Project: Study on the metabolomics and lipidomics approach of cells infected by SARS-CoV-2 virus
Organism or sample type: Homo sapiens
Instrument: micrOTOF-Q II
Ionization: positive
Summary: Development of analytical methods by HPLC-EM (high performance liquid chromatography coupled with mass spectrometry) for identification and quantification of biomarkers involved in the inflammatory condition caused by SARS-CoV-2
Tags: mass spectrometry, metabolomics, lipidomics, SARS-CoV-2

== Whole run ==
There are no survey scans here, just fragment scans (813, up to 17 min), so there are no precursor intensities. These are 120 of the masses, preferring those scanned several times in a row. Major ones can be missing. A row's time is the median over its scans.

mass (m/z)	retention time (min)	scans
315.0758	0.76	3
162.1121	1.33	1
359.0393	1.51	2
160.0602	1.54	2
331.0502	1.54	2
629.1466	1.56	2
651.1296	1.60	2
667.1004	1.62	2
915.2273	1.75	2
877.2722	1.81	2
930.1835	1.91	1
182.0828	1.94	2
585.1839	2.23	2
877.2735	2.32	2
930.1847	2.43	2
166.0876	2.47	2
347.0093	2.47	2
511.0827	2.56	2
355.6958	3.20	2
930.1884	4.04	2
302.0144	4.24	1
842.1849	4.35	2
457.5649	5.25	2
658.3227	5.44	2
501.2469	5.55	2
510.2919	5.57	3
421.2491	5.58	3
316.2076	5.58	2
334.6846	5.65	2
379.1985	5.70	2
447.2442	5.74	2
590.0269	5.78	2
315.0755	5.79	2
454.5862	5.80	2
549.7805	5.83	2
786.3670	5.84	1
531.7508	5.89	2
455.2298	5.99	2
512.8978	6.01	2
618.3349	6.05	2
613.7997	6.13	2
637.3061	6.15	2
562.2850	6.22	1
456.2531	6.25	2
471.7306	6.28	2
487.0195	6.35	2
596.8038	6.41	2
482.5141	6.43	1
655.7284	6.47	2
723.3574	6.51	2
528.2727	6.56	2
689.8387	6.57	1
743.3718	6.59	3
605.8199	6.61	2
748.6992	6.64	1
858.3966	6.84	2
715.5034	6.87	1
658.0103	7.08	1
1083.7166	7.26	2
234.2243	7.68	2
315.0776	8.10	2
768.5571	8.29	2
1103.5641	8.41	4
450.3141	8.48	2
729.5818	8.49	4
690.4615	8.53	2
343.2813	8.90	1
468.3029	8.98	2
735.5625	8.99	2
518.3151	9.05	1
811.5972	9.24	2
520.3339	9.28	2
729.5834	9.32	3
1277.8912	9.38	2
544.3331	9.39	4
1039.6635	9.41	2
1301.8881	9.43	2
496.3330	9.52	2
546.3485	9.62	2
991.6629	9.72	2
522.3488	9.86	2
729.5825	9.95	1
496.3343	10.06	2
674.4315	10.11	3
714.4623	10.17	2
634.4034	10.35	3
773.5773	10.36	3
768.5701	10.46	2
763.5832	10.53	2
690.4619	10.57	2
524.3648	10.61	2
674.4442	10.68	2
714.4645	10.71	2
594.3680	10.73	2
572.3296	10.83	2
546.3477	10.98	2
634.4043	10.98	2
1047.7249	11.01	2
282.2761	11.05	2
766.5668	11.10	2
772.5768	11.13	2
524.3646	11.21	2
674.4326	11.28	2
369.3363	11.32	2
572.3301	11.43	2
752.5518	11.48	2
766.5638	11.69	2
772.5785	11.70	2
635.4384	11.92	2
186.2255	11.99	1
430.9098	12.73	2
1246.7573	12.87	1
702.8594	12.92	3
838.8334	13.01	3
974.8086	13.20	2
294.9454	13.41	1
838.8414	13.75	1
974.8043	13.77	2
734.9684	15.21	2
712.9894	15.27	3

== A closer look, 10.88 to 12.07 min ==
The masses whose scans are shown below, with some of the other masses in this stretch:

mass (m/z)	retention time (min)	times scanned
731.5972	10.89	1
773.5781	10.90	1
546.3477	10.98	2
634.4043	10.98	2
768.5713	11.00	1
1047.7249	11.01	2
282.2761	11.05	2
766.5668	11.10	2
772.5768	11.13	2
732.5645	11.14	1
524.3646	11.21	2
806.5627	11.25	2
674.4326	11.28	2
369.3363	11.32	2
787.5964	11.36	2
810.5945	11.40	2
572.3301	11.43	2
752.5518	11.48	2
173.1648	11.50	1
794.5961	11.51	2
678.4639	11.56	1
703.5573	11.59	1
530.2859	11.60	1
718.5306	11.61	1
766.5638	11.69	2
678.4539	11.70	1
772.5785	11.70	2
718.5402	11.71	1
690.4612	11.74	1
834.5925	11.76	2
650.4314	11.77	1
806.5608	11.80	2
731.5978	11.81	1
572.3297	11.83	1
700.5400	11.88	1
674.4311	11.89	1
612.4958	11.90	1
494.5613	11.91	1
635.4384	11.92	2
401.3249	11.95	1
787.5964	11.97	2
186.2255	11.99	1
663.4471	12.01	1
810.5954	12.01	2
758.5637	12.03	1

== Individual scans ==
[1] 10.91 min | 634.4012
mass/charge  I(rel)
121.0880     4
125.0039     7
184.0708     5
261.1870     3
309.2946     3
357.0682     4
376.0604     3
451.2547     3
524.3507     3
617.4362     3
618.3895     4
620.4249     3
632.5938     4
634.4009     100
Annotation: Tentative composition C32H61NO9P+.

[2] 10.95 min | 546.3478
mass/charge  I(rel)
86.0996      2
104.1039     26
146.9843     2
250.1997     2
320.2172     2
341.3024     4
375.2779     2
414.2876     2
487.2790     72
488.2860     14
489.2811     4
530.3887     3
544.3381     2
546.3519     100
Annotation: LPC 18:0, C26H54NO7P, [M+Na]+ (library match).
Fragment ions: 546.3519 = C26H54NNaO7P+ precursor; 487.2790 = C23H45NaO7P+ (C3H9N lost); 341.3024 = C21H41O3+; 146.9843 = C4H4O4P+

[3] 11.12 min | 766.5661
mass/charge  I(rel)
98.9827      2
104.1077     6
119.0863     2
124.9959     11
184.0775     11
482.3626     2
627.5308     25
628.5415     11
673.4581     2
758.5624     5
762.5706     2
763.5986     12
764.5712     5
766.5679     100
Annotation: Tentative composition C44H81NO7P+. This scan alone may not settle the call.

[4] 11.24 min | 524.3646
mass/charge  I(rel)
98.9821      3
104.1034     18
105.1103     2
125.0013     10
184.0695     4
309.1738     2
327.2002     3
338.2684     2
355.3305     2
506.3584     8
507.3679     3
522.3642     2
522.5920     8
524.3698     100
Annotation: The ion is C26H55NO7P+.

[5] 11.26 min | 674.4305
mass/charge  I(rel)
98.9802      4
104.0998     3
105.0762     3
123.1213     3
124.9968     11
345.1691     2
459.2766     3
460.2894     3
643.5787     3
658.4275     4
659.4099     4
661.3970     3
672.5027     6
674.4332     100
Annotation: Tentative composition C35H65NO9P+. This scan alone may not settle the call.

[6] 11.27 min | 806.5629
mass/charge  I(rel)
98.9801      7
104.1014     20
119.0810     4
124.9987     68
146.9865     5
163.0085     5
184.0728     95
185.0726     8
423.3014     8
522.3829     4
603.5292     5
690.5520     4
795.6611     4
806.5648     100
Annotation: Level 3: PC 38:6 | C46H80NO8P | [M+H]+.
Fragment ions: 806.5648 = C46H81NO8P+ precursor; 690.5520 = C42H77NO4P+ (C4H4O4 lost); 603.5292 = C39H71O4+; 184.0728 = C5H15NO4P+; 124.9987 = C2H6O4P+

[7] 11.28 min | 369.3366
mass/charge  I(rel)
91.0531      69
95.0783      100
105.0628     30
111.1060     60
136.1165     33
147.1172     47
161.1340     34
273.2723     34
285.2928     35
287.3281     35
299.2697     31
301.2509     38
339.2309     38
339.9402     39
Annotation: Small ions: 91.0531 C7H7+.

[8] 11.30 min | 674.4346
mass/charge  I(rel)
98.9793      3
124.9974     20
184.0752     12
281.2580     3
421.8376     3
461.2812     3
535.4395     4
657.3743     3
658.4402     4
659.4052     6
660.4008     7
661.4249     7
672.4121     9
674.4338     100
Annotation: Tentative composition C35H65NO9P+. This scan alone may not settle the call.

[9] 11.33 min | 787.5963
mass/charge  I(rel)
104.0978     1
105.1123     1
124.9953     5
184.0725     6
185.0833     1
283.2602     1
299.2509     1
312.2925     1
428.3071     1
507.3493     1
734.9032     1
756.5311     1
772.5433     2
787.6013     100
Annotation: Tentative composition C44H85NO8P+. The selected precursor is its M+1 isotope peak.

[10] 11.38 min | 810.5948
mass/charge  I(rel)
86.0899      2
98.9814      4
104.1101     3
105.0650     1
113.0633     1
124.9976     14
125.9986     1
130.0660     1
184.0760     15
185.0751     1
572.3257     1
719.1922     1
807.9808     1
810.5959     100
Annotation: The ion is C46H85NO8P+. This scan alone may not settle the call.

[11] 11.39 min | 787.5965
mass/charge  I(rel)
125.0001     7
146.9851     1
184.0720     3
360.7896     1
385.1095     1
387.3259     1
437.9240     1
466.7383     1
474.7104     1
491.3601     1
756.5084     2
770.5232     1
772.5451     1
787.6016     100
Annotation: Tentative composition C44H85NO8P+. The selected precursor is its M+1 isotope peak. Confidence 0.77.

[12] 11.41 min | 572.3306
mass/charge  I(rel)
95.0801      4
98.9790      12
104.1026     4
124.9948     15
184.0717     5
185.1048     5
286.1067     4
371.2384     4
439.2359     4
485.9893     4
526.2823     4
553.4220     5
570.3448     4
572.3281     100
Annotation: Tentative composition C29H51NO8P+. This scan alone may not settle the call.

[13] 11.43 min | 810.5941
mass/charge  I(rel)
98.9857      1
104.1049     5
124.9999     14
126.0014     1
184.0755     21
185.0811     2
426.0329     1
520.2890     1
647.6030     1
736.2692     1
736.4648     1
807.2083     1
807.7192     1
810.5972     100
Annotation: Lipid PC 38:4 (C46H84NO8P, [M+H]+); chains and positions are not fixed. Confidence 0.95.
Fragment ions: 810.5972 = C46H85NO8P+ precursor; 184.0755 = C12H10NO+; 124.9999 = C2H6O4P+

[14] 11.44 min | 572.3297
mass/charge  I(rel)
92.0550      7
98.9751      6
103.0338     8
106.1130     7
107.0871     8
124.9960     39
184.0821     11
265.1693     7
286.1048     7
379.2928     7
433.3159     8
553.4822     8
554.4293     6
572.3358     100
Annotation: Unassigned.

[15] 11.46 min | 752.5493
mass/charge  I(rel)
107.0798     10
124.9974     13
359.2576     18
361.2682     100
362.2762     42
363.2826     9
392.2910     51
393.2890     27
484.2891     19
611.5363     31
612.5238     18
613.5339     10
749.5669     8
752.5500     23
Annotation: The ion is C43H79NO7P+. This scan alone may not settle the call. Confidence 0.96.
Fragment ions: 752.5500 = C43H79NO7P+ precursor; 611.5363 = C41H71O3+ (C2H8NO4P lost); 484.2891 = C26H45O6P+•; 359.2576 = C23H35O3+

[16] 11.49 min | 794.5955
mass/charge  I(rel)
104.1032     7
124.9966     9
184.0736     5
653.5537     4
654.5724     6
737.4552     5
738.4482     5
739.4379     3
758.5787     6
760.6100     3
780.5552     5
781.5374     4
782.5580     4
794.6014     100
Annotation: [M+H]+ of PC O-38:5, C46H84NO7P (rule-based lipid annotation).
Fragment ions: 794.6014 = C46H85NO7P+ precursor; 758.5787 = C46H81NO5P+ (2 H2O lost)

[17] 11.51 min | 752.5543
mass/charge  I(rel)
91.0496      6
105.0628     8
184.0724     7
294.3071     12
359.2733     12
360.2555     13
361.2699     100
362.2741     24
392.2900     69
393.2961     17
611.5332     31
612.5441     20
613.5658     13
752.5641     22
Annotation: The ion is C43H79NO7P+. Confidence 0.98. Class: Glycerophospholipids.
Fragment ions: 612.5441 = C37H75NO3P+ (C6H4O4 lost); 611.5332 = C41H71O3+ (C2H8NO4P lost); 361.2699 = C23H37O3+; 359.2733 = C27H35+; 184.0724 = C5H15NO4P+

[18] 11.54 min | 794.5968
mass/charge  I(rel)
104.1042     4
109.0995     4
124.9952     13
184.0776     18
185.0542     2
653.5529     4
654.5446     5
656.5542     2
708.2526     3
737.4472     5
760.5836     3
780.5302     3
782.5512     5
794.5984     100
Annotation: Tentative composition C46H85NO7P+.

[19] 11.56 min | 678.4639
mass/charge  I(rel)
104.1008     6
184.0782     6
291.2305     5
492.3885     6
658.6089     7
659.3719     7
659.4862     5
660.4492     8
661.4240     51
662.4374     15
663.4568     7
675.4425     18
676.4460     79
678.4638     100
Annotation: Tentative composition C35H69NO9P+. This scan alone may not settle the call.

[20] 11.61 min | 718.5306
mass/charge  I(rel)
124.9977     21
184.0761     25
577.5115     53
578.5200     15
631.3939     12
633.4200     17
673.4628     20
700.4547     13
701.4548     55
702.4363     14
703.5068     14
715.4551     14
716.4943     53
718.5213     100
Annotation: Formula only (level 4): ion C39H77NO8P+; adduct uncertain.
Fragment ions: 578.5200 = C33H73NO4P+ (C6H4O4 lost)

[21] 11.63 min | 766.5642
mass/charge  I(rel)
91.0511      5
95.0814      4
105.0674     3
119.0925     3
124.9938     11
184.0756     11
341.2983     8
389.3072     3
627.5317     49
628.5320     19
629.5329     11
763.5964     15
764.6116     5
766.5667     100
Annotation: Tentative composition C44H81NO7P+. This scan alone may not settle the call. Confidence 0.50.
Fragment ions: 766.5667 = C44H81NO7P+ precursor; 627.5317 = C41H71O4+ (C3H10NO3P lost); 184.0756 = C12H10NO+

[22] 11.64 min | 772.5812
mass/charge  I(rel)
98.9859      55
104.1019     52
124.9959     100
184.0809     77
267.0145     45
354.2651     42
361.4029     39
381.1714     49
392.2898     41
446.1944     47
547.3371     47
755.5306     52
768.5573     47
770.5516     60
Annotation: Tentative composition C43H83NO8P+. This scan alone may not settle the call.

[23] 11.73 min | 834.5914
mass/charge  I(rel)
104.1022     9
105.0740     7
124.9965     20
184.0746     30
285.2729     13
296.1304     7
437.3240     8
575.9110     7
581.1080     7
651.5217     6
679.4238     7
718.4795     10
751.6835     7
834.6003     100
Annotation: Ion C48H85NO8P+, likely [M+H]+ of C48H84NO8P; structure open.

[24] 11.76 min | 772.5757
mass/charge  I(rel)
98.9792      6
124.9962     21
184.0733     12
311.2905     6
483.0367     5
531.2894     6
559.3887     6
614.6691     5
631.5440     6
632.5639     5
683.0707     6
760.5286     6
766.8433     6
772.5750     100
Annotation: Tentative composition C43H83NO8P+.

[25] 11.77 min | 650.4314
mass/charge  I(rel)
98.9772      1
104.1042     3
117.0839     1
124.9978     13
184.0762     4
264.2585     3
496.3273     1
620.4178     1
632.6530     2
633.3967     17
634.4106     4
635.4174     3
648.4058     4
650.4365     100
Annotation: Tentative composition C33H65NO9P+. This scan alone may not settle the call.

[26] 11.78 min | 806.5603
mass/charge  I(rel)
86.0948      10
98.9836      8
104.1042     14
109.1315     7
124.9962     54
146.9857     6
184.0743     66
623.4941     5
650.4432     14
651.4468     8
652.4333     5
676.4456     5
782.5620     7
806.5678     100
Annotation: Likely the lipid PC 38:6 (C46H80NO8P, [M+H]+).

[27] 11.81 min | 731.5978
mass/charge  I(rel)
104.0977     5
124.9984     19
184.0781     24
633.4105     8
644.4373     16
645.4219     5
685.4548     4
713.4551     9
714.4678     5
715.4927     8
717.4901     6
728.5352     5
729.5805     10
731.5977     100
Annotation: Tentative composition C41H84N2O6P+.

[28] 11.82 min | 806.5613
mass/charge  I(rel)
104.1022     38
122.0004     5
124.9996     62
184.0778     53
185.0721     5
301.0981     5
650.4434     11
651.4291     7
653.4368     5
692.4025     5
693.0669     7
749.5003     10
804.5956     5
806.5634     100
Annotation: The ion is C46H81NO8P+.

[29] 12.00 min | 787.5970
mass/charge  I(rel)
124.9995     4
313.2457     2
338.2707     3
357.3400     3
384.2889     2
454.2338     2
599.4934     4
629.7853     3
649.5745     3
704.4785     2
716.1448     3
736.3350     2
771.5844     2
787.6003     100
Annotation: Tentative composition C44H85NO8P+. The selected precursor is its M+1 isotope peak.

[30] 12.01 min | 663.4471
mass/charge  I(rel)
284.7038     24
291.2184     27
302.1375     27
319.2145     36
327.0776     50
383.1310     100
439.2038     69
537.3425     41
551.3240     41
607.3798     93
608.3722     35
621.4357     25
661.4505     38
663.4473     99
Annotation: Tentative composition C42H64O4P+. The call may need more than this one scan. Some main peaks are unassigned, so the spectrum may be mixed.

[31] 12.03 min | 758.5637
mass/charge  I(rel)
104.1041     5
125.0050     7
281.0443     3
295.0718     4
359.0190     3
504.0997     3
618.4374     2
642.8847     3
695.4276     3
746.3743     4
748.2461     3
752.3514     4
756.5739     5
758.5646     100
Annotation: The ion is C42H81NO8P+. This scan alone may not settle the call.

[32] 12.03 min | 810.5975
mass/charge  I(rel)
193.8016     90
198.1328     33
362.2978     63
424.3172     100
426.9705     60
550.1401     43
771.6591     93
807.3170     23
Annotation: Tentative composition C46H85NO8P+. This scan alone may not settle the call.

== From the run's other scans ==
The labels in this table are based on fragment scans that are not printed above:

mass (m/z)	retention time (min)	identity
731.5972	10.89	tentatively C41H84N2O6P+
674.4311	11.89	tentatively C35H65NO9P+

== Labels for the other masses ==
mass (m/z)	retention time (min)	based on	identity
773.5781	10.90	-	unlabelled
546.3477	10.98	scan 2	putatively LPC 18:0, C26H54NO7P [M+Na]+
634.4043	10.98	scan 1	tentatively C32H61NO9P+
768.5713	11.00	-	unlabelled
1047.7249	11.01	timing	probably [2M+H]+ of the molecule that gives 546.3477 (putatively LPC 18:0)
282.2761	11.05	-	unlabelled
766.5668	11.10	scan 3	tentatively C44H81NO7P+
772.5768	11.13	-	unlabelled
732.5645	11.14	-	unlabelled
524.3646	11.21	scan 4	probably C26H55NO7P+
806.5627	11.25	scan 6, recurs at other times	PC 38:6, C46H80NO8P [M+H]+ (perhaps background, or a peak's tail)
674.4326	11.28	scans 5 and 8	tentatively C35H65NO9P+
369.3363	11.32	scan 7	unlabelled
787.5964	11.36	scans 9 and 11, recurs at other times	perhaps an isotope peak of C44H85NO8P+ (perhaps background, or a peak's tail)
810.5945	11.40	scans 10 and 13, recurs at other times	PC 38:4, C46H84NO8P [M+H]+ (perhaps background, or a peak's tail)
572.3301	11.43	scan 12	tentatively C29H51NO8P+
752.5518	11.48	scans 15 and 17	probably C43H79NO7P+
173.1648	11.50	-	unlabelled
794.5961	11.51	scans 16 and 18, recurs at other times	PC O-38:5, C46H84NO7P [M+H]+ (perhaps background, or a peak's tail)
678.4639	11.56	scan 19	tentatively C35H69NO9P+
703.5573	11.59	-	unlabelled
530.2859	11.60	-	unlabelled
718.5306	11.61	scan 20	C39H77NO8P+
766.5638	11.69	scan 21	tentatively C44H81NO7P+
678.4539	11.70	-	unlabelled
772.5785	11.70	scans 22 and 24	tentatively C43H83NO8P+
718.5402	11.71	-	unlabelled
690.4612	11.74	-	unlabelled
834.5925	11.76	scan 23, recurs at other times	probably C48H84NO8P [M+H]+ (perhaps background, or a peak's tail)
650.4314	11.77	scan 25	tentatively C33H65NO9P+
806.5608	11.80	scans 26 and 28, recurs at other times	likely PC 38:6, C46H80NO8P [M+H]+ (perhaps background, or a peak's tail)
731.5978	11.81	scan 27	tentatively C41H84N2O6P+
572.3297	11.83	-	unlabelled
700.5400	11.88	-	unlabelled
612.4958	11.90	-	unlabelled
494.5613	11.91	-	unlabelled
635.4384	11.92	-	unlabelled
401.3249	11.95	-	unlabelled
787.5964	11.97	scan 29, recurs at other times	perhaps an isotope peak of C44H85NO8P+ (perhaps background, or a peak's tail)
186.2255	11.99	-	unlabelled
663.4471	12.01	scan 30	tentatively C42H64O4P+ (the spectrum may be mixed)
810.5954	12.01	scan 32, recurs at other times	tentatively C46H85NO8P+ (perhaps background, or a peak's tail)
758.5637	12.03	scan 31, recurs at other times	probably C42H81NO8P+ (perhaps background, or a peak's tail)

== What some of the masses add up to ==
- At 10.98 min, 2 masses probably come from one molecule, putatively LPC 18:0 (C26H54NO7P): 546.3477 [M+Na]+ and 1047.7249 [2M+H]+.